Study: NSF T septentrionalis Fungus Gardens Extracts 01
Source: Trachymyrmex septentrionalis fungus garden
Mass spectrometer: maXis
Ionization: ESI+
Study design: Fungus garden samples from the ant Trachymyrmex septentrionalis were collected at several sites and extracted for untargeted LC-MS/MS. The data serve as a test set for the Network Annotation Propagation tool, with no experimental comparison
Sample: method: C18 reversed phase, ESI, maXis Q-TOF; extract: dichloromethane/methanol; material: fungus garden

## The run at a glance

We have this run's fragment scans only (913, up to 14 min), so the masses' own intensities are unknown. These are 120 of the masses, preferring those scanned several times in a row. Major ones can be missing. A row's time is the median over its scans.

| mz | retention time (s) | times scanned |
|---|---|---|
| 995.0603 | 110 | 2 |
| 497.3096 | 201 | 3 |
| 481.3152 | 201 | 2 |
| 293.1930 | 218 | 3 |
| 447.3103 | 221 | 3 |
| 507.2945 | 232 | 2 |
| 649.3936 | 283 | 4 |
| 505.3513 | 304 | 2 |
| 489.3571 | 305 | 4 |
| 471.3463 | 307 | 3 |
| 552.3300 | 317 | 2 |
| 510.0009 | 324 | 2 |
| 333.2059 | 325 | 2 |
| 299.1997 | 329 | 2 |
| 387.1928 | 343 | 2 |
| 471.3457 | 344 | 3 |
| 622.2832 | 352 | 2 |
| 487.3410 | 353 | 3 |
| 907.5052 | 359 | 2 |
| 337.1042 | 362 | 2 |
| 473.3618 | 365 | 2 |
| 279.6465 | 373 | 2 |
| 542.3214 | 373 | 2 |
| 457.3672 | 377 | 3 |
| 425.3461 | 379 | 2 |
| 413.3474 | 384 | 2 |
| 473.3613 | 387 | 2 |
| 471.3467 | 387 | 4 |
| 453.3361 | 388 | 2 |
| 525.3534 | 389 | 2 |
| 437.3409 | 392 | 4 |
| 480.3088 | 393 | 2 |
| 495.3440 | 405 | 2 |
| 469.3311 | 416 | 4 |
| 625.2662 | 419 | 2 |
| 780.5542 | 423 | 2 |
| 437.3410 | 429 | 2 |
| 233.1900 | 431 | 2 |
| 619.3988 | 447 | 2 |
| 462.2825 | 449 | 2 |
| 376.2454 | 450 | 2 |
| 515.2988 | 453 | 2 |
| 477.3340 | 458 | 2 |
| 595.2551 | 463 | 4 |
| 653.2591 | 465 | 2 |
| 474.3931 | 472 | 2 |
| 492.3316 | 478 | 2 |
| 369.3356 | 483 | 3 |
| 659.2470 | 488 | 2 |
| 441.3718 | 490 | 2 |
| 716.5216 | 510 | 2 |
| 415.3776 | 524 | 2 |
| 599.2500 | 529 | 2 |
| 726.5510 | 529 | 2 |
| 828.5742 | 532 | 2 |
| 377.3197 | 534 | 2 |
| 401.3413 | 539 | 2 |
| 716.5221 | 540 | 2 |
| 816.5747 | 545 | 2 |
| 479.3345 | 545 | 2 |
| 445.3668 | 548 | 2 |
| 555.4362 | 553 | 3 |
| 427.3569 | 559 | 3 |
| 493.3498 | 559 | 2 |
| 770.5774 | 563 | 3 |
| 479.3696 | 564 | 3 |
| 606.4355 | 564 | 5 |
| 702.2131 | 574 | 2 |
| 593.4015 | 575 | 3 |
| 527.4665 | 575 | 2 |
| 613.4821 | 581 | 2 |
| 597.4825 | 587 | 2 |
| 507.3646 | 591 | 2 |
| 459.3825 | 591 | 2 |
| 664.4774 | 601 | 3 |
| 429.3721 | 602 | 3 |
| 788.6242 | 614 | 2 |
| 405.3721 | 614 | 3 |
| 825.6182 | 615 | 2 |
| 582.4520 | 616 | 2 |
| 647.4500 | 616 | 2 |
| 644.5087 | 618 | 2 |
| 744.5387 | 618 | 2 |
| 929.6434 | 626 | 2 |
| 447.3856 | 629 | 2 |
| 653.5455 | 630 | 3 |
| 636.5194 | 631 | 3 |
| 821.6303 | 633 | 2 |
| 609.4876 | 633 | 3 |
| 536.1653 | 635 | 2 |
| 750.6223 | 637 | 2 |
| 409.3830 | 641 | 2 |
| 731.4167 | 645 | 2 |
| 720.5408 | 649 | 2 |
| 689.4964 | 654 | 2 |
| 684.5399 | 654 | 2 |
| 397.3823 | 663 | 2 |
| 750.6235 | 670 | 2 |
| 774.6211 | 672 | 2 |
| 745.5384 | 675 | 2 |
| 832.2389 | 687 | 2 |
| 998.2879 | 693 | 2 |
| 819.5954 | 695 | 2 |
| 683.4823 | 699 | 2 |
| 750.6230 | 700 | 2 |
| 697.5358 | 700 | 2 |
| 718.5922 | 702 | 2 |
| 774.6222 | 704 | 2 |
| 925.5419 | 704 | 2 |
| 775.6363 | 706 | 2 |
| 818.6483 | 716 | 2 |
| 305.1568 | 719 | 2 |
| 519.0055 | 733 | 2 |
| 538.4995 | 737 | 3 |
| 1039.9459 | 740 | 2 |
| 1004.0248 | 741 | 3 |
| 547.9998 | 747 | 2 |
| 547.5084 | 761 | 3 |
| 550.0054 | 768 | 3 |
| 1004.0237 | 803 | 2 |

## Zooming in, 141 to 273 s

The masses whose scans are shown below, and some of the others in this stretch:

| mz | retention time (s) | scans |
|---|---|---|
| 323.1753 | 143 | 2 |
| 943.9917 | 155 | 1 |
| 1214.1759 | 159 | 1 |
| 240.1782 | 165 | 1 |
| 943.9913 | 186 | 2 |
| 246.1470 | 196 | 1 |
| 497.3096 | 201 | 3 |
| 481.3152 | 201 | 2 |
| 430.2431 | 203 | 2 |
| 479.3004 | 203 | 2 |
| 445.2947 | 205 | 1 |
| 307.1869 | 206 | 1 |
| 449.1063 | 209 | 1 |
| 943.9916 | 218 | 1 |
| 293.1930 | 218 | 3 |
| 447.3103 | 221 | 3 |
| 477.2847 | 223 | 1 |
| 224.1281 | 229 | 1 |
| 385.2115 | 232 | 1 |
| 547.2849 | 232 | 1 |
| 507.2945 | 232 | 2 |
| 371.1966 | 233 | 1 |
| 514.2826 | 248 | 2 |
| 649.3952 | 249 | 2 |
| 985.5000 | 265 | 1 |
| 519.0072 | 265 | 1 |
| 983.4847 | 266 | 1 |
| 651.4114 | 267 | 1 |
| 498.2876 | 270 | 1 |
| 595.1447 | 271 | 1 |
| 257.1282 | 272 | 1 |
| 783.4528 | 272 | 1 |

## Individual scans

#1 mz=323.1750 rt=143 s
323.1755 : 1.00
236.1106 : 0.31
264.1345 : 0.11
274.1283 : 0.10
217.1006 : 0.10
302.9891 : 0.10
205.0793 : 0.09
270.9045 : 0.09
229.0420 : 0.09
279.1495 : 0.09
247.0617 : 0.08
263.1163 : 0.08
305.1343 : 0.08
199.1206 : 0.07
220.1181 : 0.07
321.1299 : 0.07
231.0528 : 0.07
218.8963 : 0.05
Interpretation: Ion formula C20H23N2O2+; adduct and structure open. This scan alone may not settle the call.

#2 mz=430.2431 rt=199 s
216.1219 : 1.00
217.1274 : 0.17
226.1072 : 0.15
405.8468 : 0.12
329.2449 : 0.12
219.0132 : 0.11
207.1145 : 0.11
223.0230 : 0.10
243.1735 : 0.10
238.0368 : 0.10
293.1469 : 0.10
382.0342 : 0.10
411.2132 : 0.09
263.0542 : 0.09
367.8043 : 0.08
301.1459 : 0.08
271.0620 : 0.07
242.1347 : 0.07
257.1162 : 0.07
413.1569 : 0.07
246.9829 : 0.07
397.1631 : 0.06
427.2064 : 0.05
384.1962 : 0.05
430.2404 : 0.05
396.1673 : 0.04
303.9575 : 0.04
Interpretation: [M+H]+ of C21H35NO8; best candidate, uncertain: COC(=O)CCC(=O)OCCN1C(C)(C)CC(OC(=O)CCC(=O)OC)CC1(C)C. Likely class: Carboxylic acids and derivatives. This scan alone may not settle the call.
Fragment ions:
- 430.2404 C21H36NO8+ (precursor)
- 226.1072 C11H16NO4+
- 223.0230 C10H7O6+
- 219.0132 C7H7O8+
- 216.1219 C10H18NO4+
Chance of each structure for C21H35NO8 [M+H]+:
- COC(=O)CCC(=O)OCCN1C(C)(C)CC(OC(=O)CCC(=O)OC)CC1(C)C: 0.63
- something else: 0.37

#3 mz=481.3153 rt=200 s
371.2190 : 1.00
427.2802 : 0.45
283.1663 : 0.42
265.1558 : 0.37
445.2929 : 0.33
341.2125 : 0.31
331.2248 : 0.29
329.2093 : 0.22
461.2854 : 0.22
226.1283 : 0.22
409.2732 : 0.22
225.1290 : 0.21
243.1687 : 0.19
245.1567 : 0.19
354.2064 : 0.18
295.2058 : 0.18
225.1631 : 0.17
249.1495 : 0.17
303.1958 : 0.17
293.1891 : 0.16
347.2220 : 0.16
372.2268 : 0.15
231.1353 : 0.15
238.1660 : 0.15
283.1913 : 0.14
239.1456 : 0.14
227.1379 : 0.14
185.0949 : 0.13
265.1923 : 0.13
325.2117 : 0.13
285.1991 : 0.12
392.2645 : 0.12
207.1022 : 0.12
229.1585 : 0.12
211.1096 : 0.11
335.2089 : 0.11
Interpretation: Tentative composition C27H45O7+. This ion alone may not settle the call. Some main peaks are unassigned, so the spectrum may be mixed.

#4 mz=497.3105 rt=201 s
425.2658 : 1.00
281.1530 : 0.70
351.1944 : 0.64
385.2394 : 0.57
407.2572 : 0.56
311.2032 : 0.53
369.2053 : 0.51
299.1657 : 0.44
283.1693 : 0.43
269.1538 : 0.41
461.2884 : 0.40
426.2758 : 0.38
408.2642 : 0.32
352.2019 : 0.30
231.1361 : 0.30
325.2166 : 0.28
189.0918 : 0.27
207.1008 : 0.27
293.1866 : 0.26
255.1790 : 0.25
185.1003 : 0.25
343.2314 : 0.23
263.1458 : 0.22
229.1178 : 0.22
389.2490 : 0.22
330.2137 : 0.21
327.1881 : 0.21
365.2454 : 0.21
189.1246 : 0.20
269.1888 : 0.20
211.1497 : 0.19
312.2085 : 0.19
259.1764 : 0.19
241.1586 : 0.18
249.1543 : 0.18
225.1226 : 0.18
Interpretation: Ion formula C27H45O8+; adduct and structure open. This scan alone may not settle the call. Some main peaks are unassigned, so the spectrum may be mixed.

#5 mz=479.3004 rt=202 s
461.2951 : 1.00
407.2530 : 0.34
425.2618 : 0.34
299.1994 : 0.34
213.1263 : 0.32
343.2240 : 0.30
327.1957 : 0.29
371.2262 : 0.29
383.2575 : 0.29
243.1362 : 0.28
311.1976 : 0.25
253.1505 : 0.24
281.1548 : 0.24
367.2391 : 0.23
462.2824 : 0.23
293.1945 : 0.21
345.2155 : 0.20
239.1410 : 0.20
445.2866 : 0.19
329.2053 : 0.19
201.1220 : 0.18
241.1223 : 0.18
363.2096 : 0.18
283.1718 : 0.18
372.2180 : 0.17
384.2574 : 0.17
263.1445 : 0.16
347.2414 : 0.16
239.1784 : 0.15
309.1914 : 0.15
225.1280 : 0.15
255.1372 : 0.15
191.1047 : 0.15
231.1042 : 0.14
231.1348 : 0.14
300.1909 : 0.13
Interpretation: Tentative composition C27H43O7+. This scan alone may not settle the call.

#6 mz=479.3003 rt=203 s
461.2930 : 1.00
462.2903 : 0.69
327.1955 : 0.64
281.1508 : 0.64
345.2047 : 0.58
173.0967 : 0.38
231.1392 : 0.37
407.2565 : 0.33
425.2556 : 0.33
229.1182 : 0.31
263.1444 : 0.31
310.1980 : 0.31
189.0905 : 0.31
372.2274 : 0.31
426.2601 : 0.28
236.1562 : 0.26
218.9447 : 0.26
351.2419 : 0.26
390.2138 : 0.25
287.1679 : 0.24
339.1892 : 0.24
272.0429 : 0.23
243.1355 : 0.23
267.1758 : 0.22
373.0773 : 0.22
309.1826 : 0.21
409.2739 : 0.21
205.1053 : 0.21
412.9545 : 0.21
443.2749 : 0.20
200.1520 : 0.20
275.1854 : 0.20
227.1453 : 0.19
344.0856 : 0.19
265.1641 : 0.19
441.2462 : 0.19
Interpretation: Tentative composition C27H43O7+. Some main peaks are unassigned, so the spectrum may be mixed.

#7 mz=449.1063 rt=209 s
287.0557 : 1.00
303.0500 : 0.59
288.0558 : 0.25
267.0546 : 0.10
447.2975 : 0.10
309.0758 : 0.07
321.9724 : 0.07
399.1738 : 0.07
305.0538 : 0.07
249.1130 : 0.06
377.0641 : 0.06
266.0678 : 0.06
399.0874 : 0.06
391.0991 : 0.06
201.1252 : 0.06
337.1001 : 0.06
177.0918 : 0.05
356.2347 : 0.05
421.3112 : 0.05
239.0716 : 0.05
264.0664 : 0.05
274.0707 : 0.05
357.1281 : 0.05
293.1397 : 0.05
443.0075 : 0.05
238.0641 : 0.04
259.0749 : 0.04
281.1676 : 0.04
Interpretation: Ion formula C21H21O11+; adduct and structure open. Likely class: Flavonoids.
Fragment ions:
- 377.0641 C21H13O7+
- 309.0758 C18H13O5+ (loss of C3H8O6)
- 303.0500 C15H11O7+ (loss of C6H10O4)
- 287.0557 C15H11O6+ (loss of C6H10O5)
- 259.0749 C18H11O2+
- 249.1130 C14H17O4+ (loss of C7H4O7)
- 177.0918 C11H13O2+

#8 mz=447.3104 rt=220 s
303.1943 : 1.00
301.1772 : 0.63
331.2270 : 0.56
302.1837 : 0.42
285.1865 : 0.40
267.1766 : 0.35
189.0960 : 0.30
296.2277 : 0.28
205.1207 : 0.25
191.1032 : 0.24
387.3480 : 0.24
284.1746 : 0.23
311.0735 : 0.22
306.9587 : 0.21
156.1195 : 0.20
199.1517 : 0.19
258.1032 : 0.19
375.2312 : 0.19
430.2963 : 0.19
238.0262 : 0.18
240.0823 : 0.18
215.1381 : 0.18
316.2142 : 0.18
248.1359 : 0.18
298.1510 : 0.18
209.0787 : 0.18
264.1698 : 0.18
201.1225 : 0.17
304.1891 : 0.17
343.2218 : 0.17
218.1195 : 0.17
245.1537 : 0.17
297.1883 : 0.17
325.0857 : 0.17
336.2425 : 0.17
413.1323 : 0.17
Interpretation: Ion formula C27H43O5+; adduct and structure open. Some main peaks are unassigned, so the spectrum may be mixed.

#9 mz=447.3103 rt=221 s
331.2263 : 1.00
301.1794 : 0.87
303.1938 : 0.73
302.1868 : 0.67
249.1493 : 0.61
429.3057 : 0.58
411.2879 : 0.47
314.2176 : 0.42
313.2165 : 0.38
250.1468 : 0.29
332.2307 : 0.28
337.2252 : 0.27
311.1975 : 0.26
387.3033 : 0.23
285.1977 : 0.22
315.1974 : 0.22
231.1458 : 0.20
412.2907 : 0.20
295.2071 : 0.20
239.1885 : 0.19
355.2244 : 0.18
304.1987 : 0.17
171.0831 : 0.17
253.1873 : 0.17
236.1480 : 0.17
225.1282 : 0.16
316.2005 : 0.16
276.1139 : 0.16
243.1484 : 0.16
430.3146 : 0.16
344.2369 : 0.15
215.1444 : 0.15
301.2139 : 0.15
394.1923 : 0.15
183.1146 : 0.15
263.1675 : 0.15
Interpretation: Ion formula C27H43O5+; adduct and structure open.

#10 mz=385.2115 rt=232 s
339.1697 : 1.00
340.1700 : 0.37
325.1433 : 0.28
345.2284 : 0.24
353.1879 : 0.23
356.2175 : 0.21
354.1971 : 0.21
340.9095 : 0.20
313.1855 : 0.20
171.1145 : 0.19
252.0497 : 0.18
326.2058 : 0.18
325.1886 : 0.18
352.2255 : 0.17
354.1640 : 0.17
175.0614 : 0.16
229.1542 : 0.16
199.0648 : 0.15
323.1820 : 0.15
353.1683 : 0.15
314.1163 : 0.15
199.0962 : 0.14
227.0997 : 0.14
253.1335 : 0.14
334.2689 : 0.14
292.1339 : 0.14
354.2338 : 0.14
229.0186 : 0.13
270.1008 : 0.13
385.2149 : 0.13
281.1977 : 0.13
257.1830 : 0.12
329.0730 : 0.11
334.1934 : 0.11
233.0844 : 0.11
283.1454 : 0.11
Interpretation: Tentative composition C22H29N2O4+.

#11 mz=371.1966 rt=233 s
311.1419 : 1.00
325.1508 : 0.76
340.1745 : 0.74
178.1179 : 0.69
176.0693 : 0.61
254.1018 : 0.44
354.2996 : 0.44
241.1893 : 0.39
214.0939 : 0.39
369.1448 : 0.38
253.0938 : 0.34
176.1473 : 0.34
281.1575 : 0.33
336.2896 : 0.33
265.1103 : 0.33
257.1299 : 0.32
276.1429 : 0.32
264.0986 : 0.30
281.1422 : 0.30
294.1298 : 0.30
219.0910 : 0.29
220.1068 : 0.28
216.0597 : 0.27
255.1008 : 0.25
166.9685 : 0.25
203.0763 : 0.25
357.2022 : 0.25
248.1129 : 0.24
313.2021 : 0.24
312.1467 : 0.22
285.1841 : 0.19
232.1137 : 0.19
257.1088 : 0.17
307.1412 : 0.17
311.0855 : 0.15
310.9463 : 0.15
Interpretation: Tentative composition C21H27N2O4+. Some main peaks are unassigned, so the spectrum may be mixed.

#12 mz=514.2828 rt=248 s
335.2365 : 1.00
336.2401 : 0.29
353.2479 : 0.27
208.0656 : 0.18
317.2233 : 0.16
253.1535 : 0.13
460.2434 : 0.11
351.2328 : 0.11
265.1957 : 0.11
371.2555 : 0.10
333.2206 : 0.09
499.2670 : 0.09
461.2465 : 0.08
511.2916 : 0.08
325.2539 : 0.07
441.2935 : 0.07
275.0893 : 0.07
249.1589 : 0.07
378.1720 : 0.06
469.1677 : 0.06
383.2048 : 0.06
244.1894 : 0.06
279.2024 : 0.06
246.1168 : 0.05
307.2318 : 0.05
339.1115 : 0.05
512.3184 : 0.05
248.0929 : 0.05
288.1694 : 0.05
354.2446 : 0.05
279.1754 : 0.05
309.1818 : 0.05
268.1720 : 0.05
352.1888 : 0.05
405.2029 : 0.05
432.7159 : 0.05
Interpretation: Ion formula C26H44NO7S+; adduct and structure open. Likely class: Steroids and steroid derivatives.
Fragment ions:
- 354.2446 C20H36NO2S+ (loss of C6H8O5)
- 353.2479 C24H33O2+
- 351.2328 C24H31O2+
- 335.2365 C24H31O+
- 333.2206 C24H29O+
- 325.2539 C23H33O+
- 279.1754 C20H23O+
- 275.0893 C19H15S+
- 268.1720 C15H26NOS+
- 265.1957 C20H25+
- 246.1168 C11H20NO3S+
- 244.1894 C13H26NO3+

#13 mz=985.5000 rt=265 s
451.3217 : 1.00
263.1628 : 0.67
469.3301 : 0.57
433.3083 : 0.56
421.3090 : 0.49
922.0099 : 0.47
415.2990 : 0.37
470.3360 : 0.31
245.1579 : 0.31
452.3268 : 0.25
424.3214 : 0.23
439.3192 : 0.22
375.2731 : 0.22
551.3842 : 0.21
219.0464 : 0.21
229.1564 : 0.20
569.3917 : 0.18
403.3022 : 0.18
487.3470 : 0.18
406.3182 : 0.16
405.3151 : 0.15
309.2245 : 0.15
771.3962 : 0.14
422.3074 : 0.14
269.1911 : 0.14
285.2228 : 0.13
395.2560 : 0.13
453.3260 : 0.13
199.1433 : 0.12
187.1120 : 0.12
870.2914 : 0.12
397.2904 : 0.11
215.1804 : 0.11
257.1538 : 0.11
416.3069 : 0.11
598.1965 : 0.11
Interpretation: Tentative composition C49H77O20+.
Fragment ions:
- 569.3917 C28H57O11+
- 469.3301 C30H45O4+
- 451.3217 C30H43O3+
- 439.3192 C29H43O3+
- 433.3083 C30H41O2+
- 421.3090 C29H41O2+
- 416.3069 C30H40O+•
- 415.2990 C30H39O+
- 405.3151 C29H41O+
- 397.2904 C30H37+
- 395.2560 C26H35O3+
- 375.2731 C20H39O6+
- 263.1628 C16H23O3+
- 257.1538 C17H21O2+
- 187.1120 C13H15O+
Chance of each structure for C49H76O20 [M+H]+:
- CCOC(=O)C1OC(OC2CCC3(C)C(CCC4(C)C3CC=C3C5CC(C)(C)CCC5(C(=O)O)C(O)CC34C)C2(C)C=O)C(OC2OC(CO)C(O)C(O)C2O)C(OC2OCC(O)C(O)C2O)C1O: 0.06
- CCOC(=O)C1OC(OC2CCC3(C)C(CCC4(C)C3CC=C3C5CC(C)(C)CC(C(=O)O)C5C(O)CC34C)C2(C)C=O)C(OC2OC(CO)C(O)C(O)C2O)C(OC2OCC(O)C(O)C2O)C1O: 0.04
- C=C1CCC2(C(=O)OC3OC(CO)C(O)C(OC4OC(CO)C(O)C(O)C4O)C3OC(C)=O)CCC3(C)C(=CCC4C5(C)CCC(OC6OCC(O)C(O)C6O)C(C)(CO)C5CCC43C)C2C1(C)O (in silico): 0.03
- something else: 0.87

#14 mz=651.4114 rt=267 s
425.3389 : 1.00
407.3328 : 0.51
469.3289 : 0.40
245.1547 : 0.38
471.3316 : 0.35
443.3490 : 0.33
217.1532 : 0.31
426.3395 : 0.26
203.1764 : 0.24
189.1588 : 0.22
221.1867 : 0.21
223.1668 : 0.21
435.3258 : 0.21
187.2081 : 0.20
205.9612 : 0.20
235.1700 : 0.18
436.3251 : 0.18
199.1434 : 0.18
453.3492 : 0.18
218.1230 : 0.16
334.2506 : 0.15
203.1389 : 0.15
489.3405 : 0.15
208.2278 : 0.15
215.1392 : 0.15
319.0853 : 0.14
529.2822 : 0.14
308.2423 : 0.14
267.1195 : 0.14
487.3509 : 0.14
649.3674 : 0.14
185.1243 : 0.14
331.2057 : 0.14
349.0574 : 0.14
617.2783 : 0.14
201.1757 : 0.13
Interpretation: Tentative composition C36H59O10+. This scan alone may not settle the call.

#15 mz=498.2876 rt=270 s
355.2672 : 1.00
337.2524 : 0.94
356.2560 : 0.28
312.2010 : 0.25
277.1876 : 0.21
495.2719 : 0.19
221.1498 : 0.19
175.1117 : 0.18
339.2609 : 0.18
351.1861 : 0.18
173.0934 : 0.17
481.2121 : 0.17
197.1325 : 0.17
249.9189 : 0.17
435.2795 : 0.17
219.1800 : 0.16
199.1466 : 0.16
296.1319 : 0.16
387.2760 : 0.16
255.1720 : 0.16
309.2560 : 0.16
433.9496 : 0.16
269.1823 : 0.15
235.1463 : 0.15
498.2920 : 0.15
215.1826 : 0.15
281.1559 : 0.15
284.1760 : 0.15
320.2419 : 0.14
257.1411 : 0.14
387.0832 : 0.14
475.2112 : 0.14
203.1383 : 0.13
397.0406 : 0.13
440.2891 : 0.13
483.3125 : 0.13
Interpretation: Ion formula C26H44NO6S+; adduct and structure open. Likely class: Steroids and steroid derivatives.
Fragment ions:
- 498.2920 C26H44NO6S+ (precursor)
- 435.2795 C25H41NO3S+•
- 387.2760 C24H37NO3+•
- 355.2672 C21H39O2S+ (loss of C5H5NO4)
- 351.1861 C19H29NO3S+•
- 337.2524 C24H33O+
- 309.2560 C23H33+
- 296.1319 C15H22NO3S+
- 281.1559 C16H25O2S+
- 257.1411 C16H19NO2+•
- 215.1826 C13H27S+
- 197.1325 C15H17+
- 175.1117 C12H15O+

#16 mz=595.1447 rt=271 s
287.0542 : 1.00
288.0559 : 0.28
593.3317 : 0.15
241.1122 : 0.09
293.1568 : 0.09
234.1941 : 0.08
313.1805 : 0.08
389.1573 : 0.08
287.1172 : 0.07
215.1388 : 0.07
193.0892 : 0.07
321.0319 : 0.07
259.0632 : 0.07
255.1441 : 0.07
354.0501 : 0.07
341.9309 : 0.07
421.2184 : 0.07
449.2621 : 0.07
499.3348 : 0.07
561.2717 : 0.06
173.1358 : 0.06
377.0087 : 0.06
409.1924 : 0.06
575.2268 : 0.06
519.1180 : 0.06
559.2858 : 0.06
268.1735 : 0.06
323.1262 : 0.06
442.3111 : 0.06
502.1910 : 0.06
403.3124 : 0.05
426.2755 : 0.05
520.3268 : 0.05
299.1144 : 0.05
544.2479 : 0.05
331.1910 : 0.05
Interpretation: Ion C30H27O13+, likely [M+H]+ of C30H26O13; structure open. Likely class: Flavonoids.
Fragment ions:
- 323.1262 C20H19O4+
- 287.0542 C15H11O6+
Chance of each structure:
- Cyanidin 3-O-(6-O-p-coumaroyl)glucoside, O=C(C=Cc1ccc(O)cc1)OCC1OC(Oc2cc3c(O)cc(O)cc3[o+]c2-c2ccc(O)c(O)c2)C(O)C(O)C1O as [M]+: 0.13
- O=C(C=Cc1ccc(O)cc1)OCC1OC(Oc2cc3c(O)cc(=O)cc-3oc2-c2ccc(O)c(O)c2)C(O)C(O)C1O as [M+H]+: 0.08
- buddlenoid A, O=C(C=Cc1ccc(O)cc1)OCC1OC(Oc2cc(O)c3c(=O)c(O)c(-c4ccc(O)cc4)oc3c2)C(O)C(O)C1O as [M+H]+: 0.05
- something else: 0.74

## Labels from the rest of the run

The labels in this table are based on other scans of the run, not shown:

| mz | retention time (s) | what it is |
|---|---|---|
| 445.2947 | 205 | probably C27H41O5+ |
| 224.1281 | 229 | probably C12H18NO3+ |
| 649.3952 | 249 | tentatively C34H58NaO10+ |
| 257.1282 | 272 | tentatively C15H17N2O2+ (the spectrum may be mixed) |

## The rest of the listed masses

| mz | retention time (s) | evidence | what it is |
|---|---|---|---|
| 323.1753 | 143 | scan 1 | probably C20H23N2O2+ |
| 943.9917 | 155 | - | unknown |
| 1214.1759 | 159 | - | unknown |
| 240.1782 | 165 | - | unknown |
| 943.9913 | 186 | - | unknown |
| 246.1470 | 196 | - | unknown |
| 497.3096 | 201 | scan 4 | probably C27H45O8+ (the spectrum may be mixed) |
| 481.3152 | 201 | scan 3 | tentatively C27H45O7+ (the spectrum may be mixed) |
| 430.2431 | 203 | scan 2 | tentatively COC(=O)CCC(=O)OCCN1C(C)(C)CC(OC(=O)CCC(=O)OC)CC1(C)C, C21H35NO8 [M+H]+, usually a lab contaminant |
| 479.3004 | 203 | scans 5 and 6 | tentatively C27H43O7+ |
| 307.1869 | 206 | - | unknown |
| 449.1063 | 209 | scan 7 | C21H21O11+ |
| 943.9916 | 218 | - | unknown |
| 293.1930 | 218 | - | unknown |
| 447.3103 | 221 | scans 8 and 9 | probably C27H43O5+ (the spectrum may be mixed) |
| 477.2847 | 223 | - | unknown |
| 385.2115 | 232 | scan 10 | tentatively C22H29N2O4+ |
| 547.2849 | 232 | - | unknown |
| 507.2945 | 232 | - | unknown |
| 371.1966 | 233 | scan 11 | tentatively C21H27N2O4+ (the spectrum may be mixed) |
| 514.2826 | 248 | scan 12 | C26H44NO7S+ |
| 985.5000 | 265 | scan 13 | tentatively C49H77O20+ |
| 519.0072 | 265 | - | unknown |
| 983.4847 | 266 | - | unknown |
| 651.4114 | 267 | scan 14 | tentatively C36H59O10+ |
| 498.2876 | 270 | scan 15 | C26H44NO6S+ |
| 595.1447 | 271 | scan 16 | probably C30H26O13 [M+H]+ |
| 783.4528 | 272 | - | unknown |